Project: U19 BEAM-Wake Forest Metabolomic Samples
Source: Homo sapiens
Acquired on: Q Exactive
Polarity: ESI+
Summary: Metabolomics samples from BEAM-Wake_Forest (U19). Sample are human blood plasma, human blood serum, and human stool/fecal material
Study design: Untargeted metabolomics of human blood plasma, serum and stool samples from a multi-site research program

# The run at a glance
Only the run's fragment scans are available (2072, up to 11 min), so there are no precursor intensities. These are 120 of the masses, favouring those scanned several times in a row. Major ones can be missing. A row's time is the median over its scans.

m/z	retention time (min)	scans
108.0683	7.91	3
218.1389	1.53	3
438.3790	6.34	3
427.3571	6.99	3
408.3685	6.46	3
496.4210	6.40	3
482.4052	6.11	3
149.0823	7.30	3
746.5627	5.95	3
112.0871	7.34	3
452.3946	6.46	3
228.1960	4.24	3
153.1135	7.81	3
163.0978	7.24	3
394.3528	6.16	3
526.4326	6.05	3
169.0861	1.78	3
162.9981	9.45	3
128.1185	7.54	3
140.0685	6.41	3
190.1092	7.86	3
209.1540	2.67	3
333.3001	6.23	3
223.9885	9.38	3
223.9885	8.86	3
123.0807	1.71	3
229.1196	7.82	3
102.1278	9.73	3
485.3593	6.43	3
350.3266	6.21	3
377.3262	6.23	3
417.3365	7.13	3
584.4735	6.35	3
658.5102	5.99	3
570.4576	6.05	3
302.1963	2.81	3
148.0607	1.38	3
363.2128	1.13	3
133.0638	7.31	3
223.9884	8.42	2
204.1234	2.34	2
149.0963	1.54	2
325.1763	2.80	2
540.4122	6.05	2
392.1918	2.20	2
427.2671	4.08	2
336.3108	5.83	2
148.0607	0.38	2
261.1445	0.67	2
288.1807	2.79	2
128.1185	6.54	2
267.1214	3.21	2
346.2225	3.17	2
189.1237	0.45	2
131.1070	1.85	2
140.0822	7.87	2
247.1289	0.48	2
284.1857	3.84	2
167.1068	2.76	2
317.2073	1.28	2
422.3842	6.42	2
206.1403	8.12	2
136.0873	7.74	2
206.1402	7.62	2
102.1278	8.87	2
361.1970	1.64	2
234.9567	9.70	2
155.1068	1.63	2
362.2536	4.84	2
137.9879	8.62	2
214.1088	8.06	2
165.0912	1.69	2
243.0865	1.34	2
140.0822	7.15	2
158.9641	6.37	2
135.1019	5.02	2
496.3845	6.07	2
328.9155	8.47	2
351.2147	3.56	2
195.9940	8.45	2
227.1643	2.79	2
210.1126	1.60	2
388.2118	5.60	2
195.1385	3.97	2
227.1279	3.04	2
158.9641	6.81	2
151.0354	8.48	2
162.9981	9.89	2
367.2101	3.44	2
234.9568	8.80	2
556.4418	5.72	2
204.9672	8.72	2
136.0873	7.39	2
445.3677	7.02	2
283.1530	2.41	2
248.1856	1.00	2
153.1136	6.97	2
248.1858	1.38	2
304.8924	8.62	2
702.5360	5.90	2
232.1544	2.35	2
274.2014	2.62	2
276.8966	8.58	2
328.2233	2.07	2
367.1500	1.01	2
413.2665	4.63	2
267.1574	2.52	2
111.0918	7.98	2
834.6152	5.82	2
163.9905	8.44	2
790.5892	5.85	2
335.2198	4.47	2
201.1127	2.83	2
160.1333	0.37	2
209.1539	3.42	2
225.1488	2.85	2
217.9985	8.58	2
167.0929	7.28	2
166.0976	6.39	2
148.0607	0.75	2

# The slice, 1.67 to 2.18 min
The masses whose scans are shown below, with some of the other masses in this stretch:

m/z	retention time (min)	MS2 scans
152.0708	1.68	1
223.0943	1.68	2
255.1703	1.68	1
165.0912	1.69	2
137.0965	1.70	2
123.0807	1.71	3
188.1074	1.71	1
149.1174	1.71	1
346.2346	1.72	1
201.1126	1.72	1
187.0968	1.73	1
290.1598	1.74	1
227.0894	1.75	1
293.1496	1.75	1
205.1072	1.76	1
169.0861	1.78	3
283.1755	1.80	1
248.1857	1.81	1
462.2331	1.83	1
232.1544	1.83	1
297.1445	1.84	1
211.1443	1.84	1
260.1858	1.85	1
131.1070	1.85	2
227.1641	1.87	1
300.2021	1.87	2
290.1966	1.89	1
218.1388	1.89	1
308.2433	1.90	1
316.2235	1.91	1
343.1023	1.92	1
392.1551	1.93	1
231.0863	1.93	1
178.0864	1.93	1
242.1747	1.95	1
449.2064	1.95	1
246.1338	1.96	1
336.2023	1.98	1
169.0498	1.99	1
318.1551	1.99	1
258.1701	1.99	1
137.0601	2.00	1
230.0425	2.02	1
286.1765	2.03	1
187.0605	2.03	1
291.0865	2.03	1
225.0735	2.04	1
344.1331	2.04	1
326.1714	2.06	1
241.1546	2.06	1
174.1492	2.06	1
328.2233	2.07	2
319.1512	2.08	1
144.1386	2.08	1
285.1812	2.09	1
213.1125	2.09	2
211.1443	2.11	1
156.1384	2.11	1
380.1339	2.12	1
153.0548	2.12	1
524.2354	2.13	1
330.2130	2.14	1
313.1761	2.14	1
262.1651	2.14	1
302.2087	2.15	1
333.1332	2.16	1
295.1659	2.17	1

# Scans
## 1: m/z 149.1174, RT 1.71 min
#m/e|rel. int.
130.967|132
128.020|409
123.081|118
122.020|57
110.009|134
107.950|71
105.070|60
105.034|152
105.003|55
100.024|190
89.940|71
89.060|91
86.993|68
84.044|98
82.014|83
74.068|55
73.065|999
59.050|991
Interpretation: Likely formula C7H16O3 ([M+H]+, ion C7H17O3+). Confidence 0.97. Likely class: Organooxygen compounds.
Annotated peaks: 59.050: C3H7O+; 73.065: C4H9O+; 89.060: C4H9O2+

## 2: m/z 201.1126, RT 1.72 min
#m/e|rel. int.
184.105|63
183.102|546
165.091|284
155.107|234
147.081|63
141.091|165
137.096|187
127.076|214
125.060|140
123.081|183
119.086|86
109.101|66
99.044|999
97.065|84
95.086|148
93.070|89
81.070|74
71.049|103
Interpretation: Likely formula C10H16O4 ([M+H]+, ion C10H17O4+). Confidence 0.90.
Annotated peaks: 71.049: C4H7O+; 81.070: C6H9+; 93.070: C7H9+; 95.086: C7H11+; 97.065: C6H9O+; 99.044: C5H7O2+; 109.101: C8H13+; 119.086: C9H11+; 123.081: C8H11O+; 125.060: C7H9O2+; 127.076: C7H11O2+; 137.096: C9H13O+; 141.091: C8H13O2+; 147.081: C10H11O+; 155.107: C9H15O2+; 165.091: C10H13O2+; 183.102: C10H15O3+
Ranked candidates for C10H16O4 [M+H]+: 6,9-dioxo-decanoic acid, CC(=O)CCC(=O)CCCCC(=O)O (0.31); other (0.69)

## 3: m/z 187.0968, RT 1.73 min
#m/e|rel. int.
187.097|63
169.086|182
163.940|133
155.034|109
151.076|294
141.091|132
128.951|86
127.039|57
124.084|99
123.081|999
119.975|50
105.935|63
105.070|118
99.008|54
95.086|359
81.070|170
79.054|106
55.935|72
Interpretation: Composition C9H15O4+; not identified further. Confidence 1.00.
Annotated peaks: 79.054: C6H7+; 81.070: C6H9+; 95.086: C7H11+; 99.008: C4H3O3+; 105.070: C8H9+; 123.081: C8H11O+; 127.039: C6H7O3+; 141.091: C8H13O2+; 151.076: C9H11O2+; 169.086: C9H13O3+; 187.097: C9H15O4+ precursor

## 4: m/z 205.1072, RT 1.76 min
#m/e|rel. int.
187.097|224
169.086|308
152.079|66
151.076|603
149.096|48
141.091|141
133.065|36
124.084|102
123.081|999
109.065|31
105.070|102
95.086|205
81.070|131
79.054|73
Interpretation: Likely formula C9H16O5 ([M+H]+, ion C9H17O5+). Confidence 0.97.
Annotated peaks: 79.054: C6H7+; 81.070: C6H9+; 95.086: C7H11+; 105.070: C8H9+; 123.081: C8H11O+; 141.091: C8H13O2+; 151.076: C9H11O2+; 169.086: C9H13O3+; 187.097: C9H15O4+

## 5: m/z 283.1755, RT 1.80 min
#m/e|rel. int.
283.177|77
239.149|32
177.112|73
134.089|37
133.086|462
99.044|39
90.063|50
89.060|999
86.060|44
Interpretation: C12H26O7, seen as [M+H]+. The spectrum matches Hexaethylene glycol, OCCOCCOCCOCCOCCOCCO (MSI level 2). (Organic oxygen compounds / Organooxygen compounds).
Annotated peaks: 89.060: C4H9O2+ (piece *CCOCCO); 133.086: C6H13O3+ (piece *CCOCCOCCO); 177.112: C8H17O4+ (piece *CCOCCOCCOCCO); 239.149: C10H23O6+; 283.177: C12H27O7+ precursor

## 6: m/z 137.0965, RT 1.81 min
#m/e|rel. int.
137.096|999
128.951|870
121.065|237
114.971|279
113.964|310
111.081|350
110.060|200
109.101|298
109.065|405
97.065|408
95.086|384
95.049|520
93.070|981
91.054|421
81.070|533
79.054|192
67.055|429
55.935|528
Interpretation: Composition C9H13O+; not identified further. Confidence 1.00.
Annotated peaks: 67.055: C5H7+; 79.054: C6H7+; 81.070: C6H9+; 91.054: C7H7+; 93.070: C7H9+; 95.049: C6H7O+; 95.086: C7H11+; 97.065: C6H9O+; 109.065: C7H9O+; 109.101: C8H13+; 111.081: C7H11O+; 121.065: C8H9O+; 137.096: C9H13O+ precursor

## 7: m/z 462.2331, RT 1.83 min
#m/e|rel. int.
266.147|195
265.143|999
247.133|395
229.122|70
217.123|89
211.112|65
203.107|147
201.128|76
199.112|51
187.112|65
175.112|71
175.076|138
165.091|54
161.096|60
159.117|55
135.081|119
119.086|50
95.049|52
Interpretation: Likely formula C21H32O10 ([M+NH4]+, ion C21H36NO10+). Confidence 0.99. Likely class: Prenol lipids.
Annotated peaks: 95.049: C6H7O+; 119.086: C9H11+; 135.081: C9H11O+; 159.117: C12H15+; 161.096: C11H13O+; 165.091: C10H13O2+; 175.076: C11H11O2+; 175.112: C12H15O+; 187.112: C13H15O+; 199.112: C14H15O+; 201.128: C14H17O+; 203.107: C13H15O2+; 211.112: C15H15O+; 217.123: C14H17O2+; 229.122: C15H17O2+; 247.133: C15H19O3+; 265.143: C15H21O4+
Ranked candidates for C21H32O10 [M+NH4]+: dihydrophaseic acid 4-O-glucoside, CC(C=CC1(O)C2(C)COC1(C)CC(OC1OC(CO)C(O)C(O)C1O)C2)=CC(=O)O (0.28); CC1C2(OC3OC(CO)C(O)C(O)C3O)CC34CC(=O)OC3(CC(O)C4C)C1(C)CO2 (0.05); other (0.67)

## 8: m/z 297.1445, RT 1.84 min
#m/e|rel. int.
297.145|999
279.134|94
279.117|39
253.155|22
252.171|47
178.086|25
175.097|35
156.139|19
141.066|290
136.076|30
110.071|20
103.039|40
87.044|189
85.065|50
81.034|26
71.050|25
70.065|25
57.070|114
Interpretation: Composition C14H21N2O5+; not identified further. Confidence 0.94.
Annotated peaks: 57.070: C4H9+; 70.065: C4H8N+; 71.050: C4H7O+; 81.034: C5H5O+; 85.065: C5H9O+; 87.044: C4H7O2+; 103.039: C4H7O3+; 136.076: C8H10NO+; 141.066: C6H9N2O2+; 156.139: C9H18NO+; 175.097: C8H15O4+; 178.086: C10H12NO2+; 253.155: C13H21N2O3+; 279.134: C14H19N2O4+; 297.145: C14H21N2O5+ precursor

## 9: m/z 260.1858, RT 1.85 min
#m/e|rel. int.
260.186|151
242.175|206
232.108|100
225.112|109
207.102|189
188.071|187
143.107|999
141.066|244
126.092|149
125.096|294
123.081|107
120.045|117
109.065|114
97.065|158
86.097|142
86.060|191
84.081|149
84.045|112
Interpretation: Composition C13H26NO4+; not identified further. Confidence 0.94.
Annotated peaks: 97.065: C6H9O+; 109.065: C7H9O+; 123.081: C8H11O+; 125.096: C8H13O+; 143.107: C8H15O2+; 242.175: C13H24NO3+; 260.186: C13H26NO4+ precursor

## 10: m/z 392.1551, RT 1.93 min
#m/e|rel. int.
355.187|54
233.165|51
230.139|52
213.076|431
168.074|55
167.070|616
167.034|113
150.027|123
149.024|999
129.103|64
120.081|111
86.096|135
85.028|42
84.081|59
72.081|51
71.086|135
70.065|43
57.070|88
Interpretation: Likely formula C16H22O10 ([M+NH4]+, ion C16H26NO10+). Confidence 0.95.
Annotated peaks: 57.070: C4H9+; 71.086: C5H11+; 85.028: C4H5O2+; 149.024: C8H5O3+; 167.034: C8H7O4+; 167.070: C9H11O3+; 213.076: C10H13O5+; 230.139: C11H20NO4+

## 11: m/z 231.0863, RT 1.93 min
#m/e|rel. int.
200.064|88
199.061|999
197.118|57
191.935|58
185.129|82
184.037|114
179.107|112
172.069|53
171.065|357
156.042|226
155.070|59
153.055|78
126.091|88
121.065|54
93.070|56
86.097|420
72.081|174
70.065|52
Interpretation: Mass differences fit CH4O to 199.061, C2H4O2 to 171.065. Low-mass fragments fit 155.070 C8H11O3+, 153.055 C8H9O3+, 126.091 C7H12NO+, 121.065 C8H9O+, 93.070 C7H9+, 72.081 C4H10N+, 70.065 C4H8N+. No confident formula. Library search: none.

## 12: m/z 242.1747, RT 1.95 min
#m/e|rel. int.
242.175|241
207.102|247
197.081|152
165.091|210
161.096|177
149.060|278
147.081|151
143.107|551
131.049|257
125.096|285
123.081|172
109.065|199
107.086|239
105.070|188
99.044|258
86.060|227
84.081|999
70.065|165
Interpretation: Composition C13H24NO3+; not identified further. Confidence 0.98.
Annotated peaks: 99.044: C5H7O2+; 105.070: C8H9+; 107.086: C8H11+; 109.065: C7H9O+; 123.081: C8H11O+; 125.096: C8H13O+; 131.049: C9H7O+; 143.107: C8H15O2+; 147.081: C10H11O+; 161.096: C11H13O+; 165.091: C10H13O2+; 242.175: C13H24NO3+ precursor

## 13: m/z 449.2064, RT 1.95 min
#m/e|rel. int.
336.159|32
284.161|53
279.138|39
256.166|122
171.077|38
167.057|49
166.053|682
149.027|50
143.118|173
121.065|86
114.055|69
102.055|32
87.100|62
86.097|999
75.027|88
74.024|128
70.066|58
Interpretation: Likely formula C18H32N4O7S ([M+H]+, ion C18H33N4O7S+). Confidence 0.94. Likely class: Polypeptides.
Annotated peaks: 70.066: C4H8N+; 74.024: C2H4NO2+; 75.027: C3H7S+; 86.097: C5H12N+; 114.055: C5H8NO2+; 121.065: C8H9O+; 143.118: C7H15N2O+; 149.027: C5H9O3S+; 166.053: C5H12NO3S+; 256.166: C12H22N3O3+; 284.161: C13H22N3O4+
Ranked candidates for C18H32N4O7S [M+H]+: CC(=O)NC(C)C(=O)NCC(=O)NC(CC(C)C)C(=O)NC(CCS(C)=O)C(=O)O (in silico) (0.06); CCC(C)C(NC(=O)CNC(=O)C(C)NC(C)=O)C(=O)NC(CCS(C)=O)C(=O)O (in silico) (0.04); other (0.90)

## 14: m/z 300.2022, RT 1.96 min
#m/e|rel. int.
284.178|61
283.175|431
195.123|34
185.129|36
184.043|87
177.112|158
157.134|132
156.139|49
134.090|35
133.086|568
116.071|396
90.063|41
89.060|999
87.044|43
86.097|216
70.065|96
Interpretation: Composition C12H30NO7+; not identified further. Confidence 1.00. Likely class: Organooxygen compounds.
Annotated peaks: 87.044: C4H7O2+; 89.060: C4H9O2+; 133.086: C6H13O3+; 156.139: C9H18NO+; 283.175: C12H27O7+

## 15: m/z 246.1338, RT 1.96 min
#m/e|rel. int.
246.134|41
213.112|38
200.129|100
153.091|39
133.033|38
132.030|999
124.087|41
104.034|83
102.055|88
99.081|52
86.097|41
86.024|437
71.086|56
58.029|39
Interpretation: Likely formula C11H19NO5 ([M+H]+, ion C11H20NO5+). Confidence 0.99. Likely class: Carboxylic acids and derivatives.
Annotated peaks: 71.086: C5H11+; 86.024: C3H4NO2+; 86.097: C5H12N+; 99.081: C6H11O+; 102.055: C4H8NO2+; 104.034: C3H6NO3+; 132.030: C4H6NO4+; 200.129: C10H18NO3+; 246.134: C11H20NO5+ precursor
Ranked candidates for C11H19NO5 [M+H]+: CCCCCC(=O)CC(NCC(=O)O)C(=O)O (in silico) (0.20); other (0.80)

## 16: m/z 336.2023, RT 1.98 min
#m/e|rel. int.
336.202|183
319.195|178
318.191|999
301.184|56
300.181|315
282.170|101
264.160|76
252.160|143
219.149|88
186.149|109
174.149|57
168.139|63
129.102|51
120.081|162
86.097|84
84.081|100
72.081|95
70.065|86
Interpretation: Likely formula C15H29NO7 ([M+H]+, ion C15H30NO7+). Confidence 0.96.
Annotated peaks: 70.065: C4H8N+; 72.081: C4H10N+; 84.081: C5H10N+; 86.097: C5H12N+; 120.081: C8H10N+; 168.139: C10H18NO+; 174.149: C9H20NO2+; 186.149: C10H20NO2+; 252.160: C14H22NO3+; 264.160: C15H22NO3+; 282.170: C15H24NO4+; 300.181: C15H26NO5+; 318.191: C15H28NO6+; 336.202: C15H30NO7+ precursor

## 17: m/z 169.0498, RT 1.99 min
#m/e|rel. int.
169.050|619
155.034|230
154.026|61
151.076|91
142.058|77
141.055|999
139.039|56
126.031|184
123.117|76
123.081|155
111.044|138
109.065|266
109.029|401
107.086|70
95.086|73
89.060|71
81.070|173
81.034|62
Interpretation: Likely formula C8H8O4 ([M+H]+, ion C8H9O4+). Confidence 0.95.
Annotated peaks: 81.034: C5H5O+; 81.070: C6H9+; 109.029: C6H5O2+; 111.044: C6H7O2+; 126.031: C6H6O3+•; 139.039: C7H7O3+; 141.055: C7H9O3+; 155.034: C7H7O4+; 169.050: C8H9O4+ precursor
Ranked candidates for C8H8O4 [M+H]+: 2,6-Dimethoxyquinone, COC1=CC(=O)C=C(OC)C1=O (0.18); 2,5-Dimethoxy-1,4-benzoquinone, COC1=CC(=O)C(OC)=CC1=O (0.14); 4,5-dimethoxycyclohexa-3,5-diene-1,2-dione, COC1=CC(=O)C(=O)C=C1OC (0.05); 3,5-dimethoxycyclohexa-3,5-diene-1,2-dione, COC1=CC(=O)C(=O)C(OC)=C1 (0.04); other (0.59)

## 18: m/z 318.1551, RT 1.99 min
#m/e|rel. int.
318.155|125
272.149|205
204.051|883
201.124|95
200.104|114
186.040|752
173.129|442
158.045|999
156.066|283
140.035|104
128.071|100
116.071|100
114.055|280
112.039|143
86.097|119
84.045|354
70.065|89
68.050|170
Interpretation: Likely formula C14H23NO7 ([M+H]+, ion C14H24NO7+). Confidence 0.97. Likely class: Carboxylic acids and derivatives.
Annotated peaks: 68.050: C4H6N+; 70.065: C4H8N+; 84.045: C4H6NO+; 86.097: C5H12N+; 112.039: C5H6NO2+; 114.055: C5H8NO2+; 116.071: C5H10NO2+; 128.071: C6H10NO2+; 140.035: C6H6NO3+; 156.066: C7H10NO3+; 158.045: C6H8NO4+; 186.040: C7H8NO5+; 204.051: C7H10NO6+; 272.149: C13H22NO5+; 318.155: C14H24NO7+ precursor

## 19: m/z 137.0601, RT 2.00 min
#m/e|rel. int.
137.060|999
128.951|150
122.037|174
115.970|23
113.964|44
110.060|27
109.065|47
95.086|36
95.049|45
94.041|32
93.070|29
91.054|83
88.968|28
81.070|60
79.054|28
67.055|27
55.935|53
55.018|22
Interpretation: Composition C8H9O2+; not identified further. Confidence 0.99.
Annotated peaks: 55.018: C3H3O+; 67.055: C5H7+; 79.054: C6H7+; 81.070: C6H9+; 91.054: C7H7+; 93.070: C7H9+; 94.041: C6H6O+•; 95.049: C6H7O+; 109.065: C7H9O+; 122.037: C7H6O2+•; 137.060: C8H9O2+ precursor

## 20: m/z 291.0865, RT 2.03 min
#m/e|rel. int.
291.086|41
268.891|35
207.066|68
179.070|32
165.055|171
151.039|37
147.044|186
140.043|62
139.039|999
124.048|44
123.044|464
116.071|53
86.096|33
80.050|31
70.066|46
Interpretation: [M+H]+ of epicatechin (C15H14O6); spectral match. Oc1cc(O)c2c(c1)OC(c1ccc(O)c(O)c1)C(O)C2 Ambiguous: 3`,4,4`,5,7-Pentahydroxyflavan (Oc1cc(O)c2c(c1)OC(c1ccc(O)c(O)c1)CC2O) fits too. (Flavonoids).
Annotated peaks: 123.044: C7H7O2+; 139.039: C7H7O3+; 147.044: C9H7O2+; 151.039: C8H7O3+; 165.055: C9H9O3+; 179.070: C10H11O3+; 207.066: C11H11O4+; 291.086: C15H15O6+ precursor

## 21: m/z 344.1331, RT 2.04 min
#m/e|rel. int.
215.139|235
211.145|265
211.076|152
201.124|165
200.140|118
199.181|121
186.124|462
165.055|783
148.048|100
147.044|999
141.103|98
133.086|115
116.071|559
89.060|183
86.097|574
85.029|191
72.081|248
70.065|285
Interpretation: Ion formula probably C15H22NO8+. This scan alone may not settle the call. Confidence 0.75.
Annotated peaks: 85.029: C4H5O2+; 89.060: C4H9O2+; 133.086: C6H13O3+; 147.044: C9H7O2+; 165.055: C9H9O3+; 211.076: C14H11O2+

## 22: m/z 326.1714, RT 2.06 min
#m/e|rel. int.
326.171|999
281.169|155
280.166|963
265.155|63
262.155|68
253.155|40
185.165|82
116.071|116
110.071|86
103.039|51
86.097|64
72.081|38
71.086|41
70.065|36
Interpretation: Likely formula C15H23N3O5 ([M+H]+, ion C15H24N3O5+). Confidence 0.79. Likely class: Carboxylic acids and derivatives.
Annotated peaks: 71.086: C5H11+; 86.097: C5H12N+; 103.039: C4H7O3+; 110.071: C5H8N3+; 116.071: C5H10NO2+; 185.165: C10H21N2O+; 253.155: C13H21N2O3+; 262.155: C14H20N3O2+; 265.155: C14H21N2O3+; 280.166: C14H22N3O3+; 326.171: C15H24N3O5+ precursor
Ranked candidates for C15H23N3O5 [M+H]+: O=C(O)CCCCCCCC(=O)NC(Cc1cnc[nH]1)C(=O)O (in silico) (0.20); other (0.80)

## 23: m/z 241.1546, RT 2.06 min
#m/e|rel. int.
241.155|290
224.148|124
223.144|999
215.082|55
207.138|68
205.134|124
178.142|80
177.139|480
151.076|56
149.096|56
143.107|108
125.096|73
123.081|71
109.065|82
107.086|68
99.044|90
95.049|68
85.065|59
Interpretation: Likely formula C12H20N2O3 ([M+H]+, ion C12H21N2O3+). Confidence 0.85.
Annotated peaks: 85.065: C5H9O+; 95.049: C6H7O+; 99.044: C5H7O2+; 107.086: C8H11+; 109.065: C7H9O+; 123.081: C8H11O+; 125.096: C8H13O+; 143.107: C8H15O2+; 149.096: C10H13O+; 151.076: C9H11O2+; 177.139: C11H17N2+; 205.134: C12H17N2O+; 223.144: C12H19N2O2+; 241.155: C12H21N2O3+ precursor

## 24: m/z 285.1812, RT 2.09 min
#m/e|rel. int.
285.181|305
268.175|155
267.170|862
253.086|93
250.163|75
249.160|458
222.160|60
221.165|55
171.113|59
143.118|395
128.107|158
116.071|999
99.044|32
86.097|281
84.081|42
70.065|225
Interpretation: Ion formula probably C14H25N2O4+. Confidence 0.82.
Annotated peaks: 70.065: C4H8N+; 84.081: C5H10N+; 86.097: C5H12N+; 116.071: C5H10NO2+; 128.107: C7H14NO+; 143.118: C7H15N2O+; 171.113: C8H15N2O2+; 221.165: C13H21N2O+; 249.160: C14H21N2O2+; 267.170: C14H23N2O3+; 285.181: C14H25N2O4+ precursor

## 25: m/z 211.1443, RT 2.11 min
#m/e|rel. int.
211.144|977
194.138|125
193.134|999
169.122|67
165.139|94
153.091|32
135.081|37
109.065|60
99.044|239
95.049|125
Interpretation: Composition C11H19N2O2+; not identified further. Confidence 1.00.
Annotated peaks: 95.049: C6H7O+; 99.044: C5H7O2+; 109.065: C7H9O+; 165.139: C10H17N2+; 169.122: C10H17O2+; 193.134: C11H17N2O+; 211.144: C11H19N2O2+ precursor

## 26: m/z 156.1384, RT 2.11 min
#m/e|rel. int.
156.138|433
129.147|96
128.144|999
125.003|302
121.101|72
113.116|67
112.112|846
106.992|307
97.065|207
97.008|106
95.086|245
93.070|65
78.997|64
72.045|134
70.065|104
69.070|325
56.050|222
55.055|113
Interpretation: Composition C9H18NO+; not identified further. Confidence 0.97.
Annotated peaks: 55.055: C4H7+; 56.050: C3H6N+; 69.070: C5H9+; 70.065: C4H8N+; 72.045: C3H6NO+; 93.070: C7H9+; 95.086: C7H11+; 97.065: C6H9O+; 112.112: C7H14N+; 121.101: C9H13+; 128.144: C8H18N+; 156.138: C9H18NO+ precursor

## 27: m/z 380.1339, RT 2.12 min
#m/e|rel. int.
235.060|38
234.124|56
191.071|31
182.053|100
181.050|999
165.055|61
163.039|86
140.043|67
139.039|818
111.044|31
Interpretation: Likely formula C18H18O8 ([M+NH4]+, ion C18H22NO8+). Confidence 0.99.
Annotated peaks: 139.039: C7H7O3+; 163.039: C9H7O3+; 165.055: C9H9O3+; 181.050: C9H9O4+

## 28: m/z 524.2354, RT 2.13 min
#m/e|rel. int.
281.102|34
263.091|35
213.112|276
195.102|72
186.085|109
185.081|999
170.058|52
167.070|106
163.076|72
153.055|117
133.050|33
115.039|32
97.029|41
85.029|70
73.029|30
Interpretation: Likely formula C22H34O13 ([M+NH4]+, ion C22H38NO13+). Confidence 0.98.
Annotated peaks: 85.029: C4H5O2+; 97.029: C5H5O2+; 153.055: C8H9O3+; 163.076: C10H11O2+; 167.070: C9H11O3+; 185.081: C9H13O4+; 195.102: C11H15O3+; 213.112: C11H17O4+

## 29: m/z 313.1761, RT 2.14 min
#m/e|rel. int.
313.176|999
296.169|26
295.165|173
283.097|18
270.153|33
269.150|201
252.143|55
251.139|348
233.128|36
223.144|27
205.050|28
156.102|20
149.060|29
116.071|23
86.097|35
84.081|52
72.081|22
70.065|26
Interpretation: Ion formula probably C15H25N2O5+. This ion alone may not settle the call. Confidence 0.75.
Annotated peaks: 70.065: C4H8N+; 72.081: C4H10N+; 84.081: C5H10N+; 86.097: C5H12N+; 116.071: C5H10NO2+; 149.060: C9H9O2+; 156.102: C8H14NO2+; 223.144: C12H19N2O2+; 233.128: C13H17N2O2+; 251.139: C13H19N2O3+; 269.150: C13H21N2O4+; 295.165: C15H23N2O4+; 313.176: C15H25N2O5+ precursor

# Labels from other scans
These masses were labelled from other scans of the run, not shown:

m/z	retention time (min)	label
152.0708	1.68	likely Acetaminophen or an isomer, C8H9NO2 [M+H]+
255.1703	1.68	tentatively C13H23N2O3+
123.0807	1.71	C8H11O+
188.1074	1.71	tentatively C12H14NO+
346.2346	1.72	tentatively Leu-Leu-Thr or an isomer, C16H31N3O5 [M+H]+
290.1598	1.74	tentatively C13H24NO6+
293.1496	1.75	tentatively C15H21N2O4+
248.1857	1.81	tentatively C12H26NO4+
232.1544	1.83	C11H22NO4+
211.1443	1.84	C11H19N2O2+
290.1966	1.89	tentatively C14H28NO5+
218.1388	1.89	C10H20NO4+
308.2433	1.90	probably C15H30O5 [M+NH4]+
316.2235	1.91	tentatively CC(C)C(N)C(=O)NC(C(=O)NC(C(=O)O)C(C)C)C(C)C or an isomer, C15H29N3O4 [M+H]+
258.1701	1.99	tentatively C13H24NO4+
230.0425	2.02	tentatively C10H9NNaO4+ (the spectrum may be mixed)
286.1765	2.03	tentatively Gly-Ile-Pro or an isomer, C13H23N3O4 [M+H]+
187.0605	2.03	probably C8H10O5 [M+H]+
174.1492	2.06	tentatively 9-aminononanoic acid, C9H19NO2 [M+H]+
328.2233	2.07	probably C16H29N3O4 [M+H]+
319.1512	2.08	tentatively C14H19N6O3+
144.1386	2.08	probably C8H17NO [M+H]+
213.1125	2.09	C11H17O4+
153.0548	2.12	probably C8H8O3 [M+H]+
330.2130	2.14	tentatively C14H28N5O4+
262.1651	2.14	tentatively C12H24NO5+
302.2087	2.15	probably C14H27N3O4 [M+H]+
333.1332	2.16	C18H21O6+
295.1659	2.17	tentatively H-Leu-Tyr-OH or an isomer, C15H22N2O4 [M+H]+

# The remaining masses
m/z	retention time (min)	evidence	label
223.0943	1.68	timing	probably [M+Na]+ of the molecule that gives 201.1126 (C10H16O4)
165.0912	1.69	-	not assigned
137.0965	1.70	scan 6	C9H13O+
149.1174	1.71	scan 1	probably C7H16O3 [M+H]+
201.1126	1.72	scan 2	probably C10H16O4 [M+H]+
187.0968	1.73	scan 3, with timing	probably [M+H-H2O]+ of the molecule that gives 205.1072 (C9H16O5)
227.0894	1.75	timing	probably [M+Na]+ of the molecule that gives 205.1072 (C9H16O5)
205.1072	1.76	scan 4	probably C9H16O5 [M+H]+
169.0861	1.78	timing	probably [M+H-2H2O]+ of the molecule that gives 205.1072 (C9H16O5)
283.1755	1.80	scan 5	putatively Hexaethylene glycol, C12H26O7 [M+H]+, usually a lab contaminant
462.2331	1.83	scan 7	probably C21H32O10 [M+NH4]+
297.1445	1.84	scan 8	C14H21N2O5+
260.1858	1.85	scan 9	C13H26NO4+
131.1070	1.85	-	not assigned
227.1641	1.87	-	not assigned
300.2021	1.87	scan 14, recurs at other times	C12H30NO7+ (perhaps background, or a peak's tail)
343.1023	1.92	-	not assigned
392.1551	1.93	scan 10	probably C16H22O10 [M+NH4]+
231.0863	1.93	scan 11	not assigned
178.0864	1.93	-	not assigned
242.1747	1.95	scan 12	C13H24NO3+
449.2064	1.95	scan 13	probably C18H32N4O7S [M+H]+
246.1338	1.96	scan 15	probably C11H19NO5 [M+H]+
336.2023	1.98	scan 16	probably C15H29NO7 [M+H]+
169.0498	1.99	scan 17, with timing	probably [M+H-H2O]+ of the molecule that gives 187.0605 (C8H10O5)
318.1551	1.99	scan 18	probably C14H23NO7 [M+H]+
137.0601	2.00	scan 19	C8H9O2+
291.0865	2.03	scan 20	putatively epicatechin or an isomer, C15H14O6 [M+H]+
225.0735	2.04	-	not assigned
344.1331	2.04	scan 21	tentatively C15H22NO8+
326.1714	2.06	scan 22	probably C15H23N3O5 [M+H]+
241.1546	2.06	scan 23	probably C12H20N2O3 [M+H]+
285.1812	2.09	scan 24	tentatively C14H25N2O4+
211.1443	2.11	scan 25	C11H19N2O2+
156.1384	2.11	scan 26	C9H18NO+
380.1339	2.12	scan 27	probably C18H18O8 [M+NH4]+
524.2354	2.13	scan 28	probably C22H34O13 [M+NH4]+
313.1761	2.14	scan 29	tentatively C15H25N2O5+

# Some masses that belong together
- At 1.72 min, 2 masses probably come from one molecule, C10H16O4: 201.1126 [M+H]+ and 223.0943 [M+Na]+.
- At 1.76 min, 4 masses probably come from one molecule, C9H16O5: 205.1072 [M+H]+, 227.0894 [M+Na]+, 187.0968 [M+H-H2O]+ and 169.0861 [M+H-2H2O]+.
- At 2.03 min, 2 masses probably come from one molecule, C8H10O5: 187.0605 [M+H]+ and 169.0498 [M+H-H2O]+.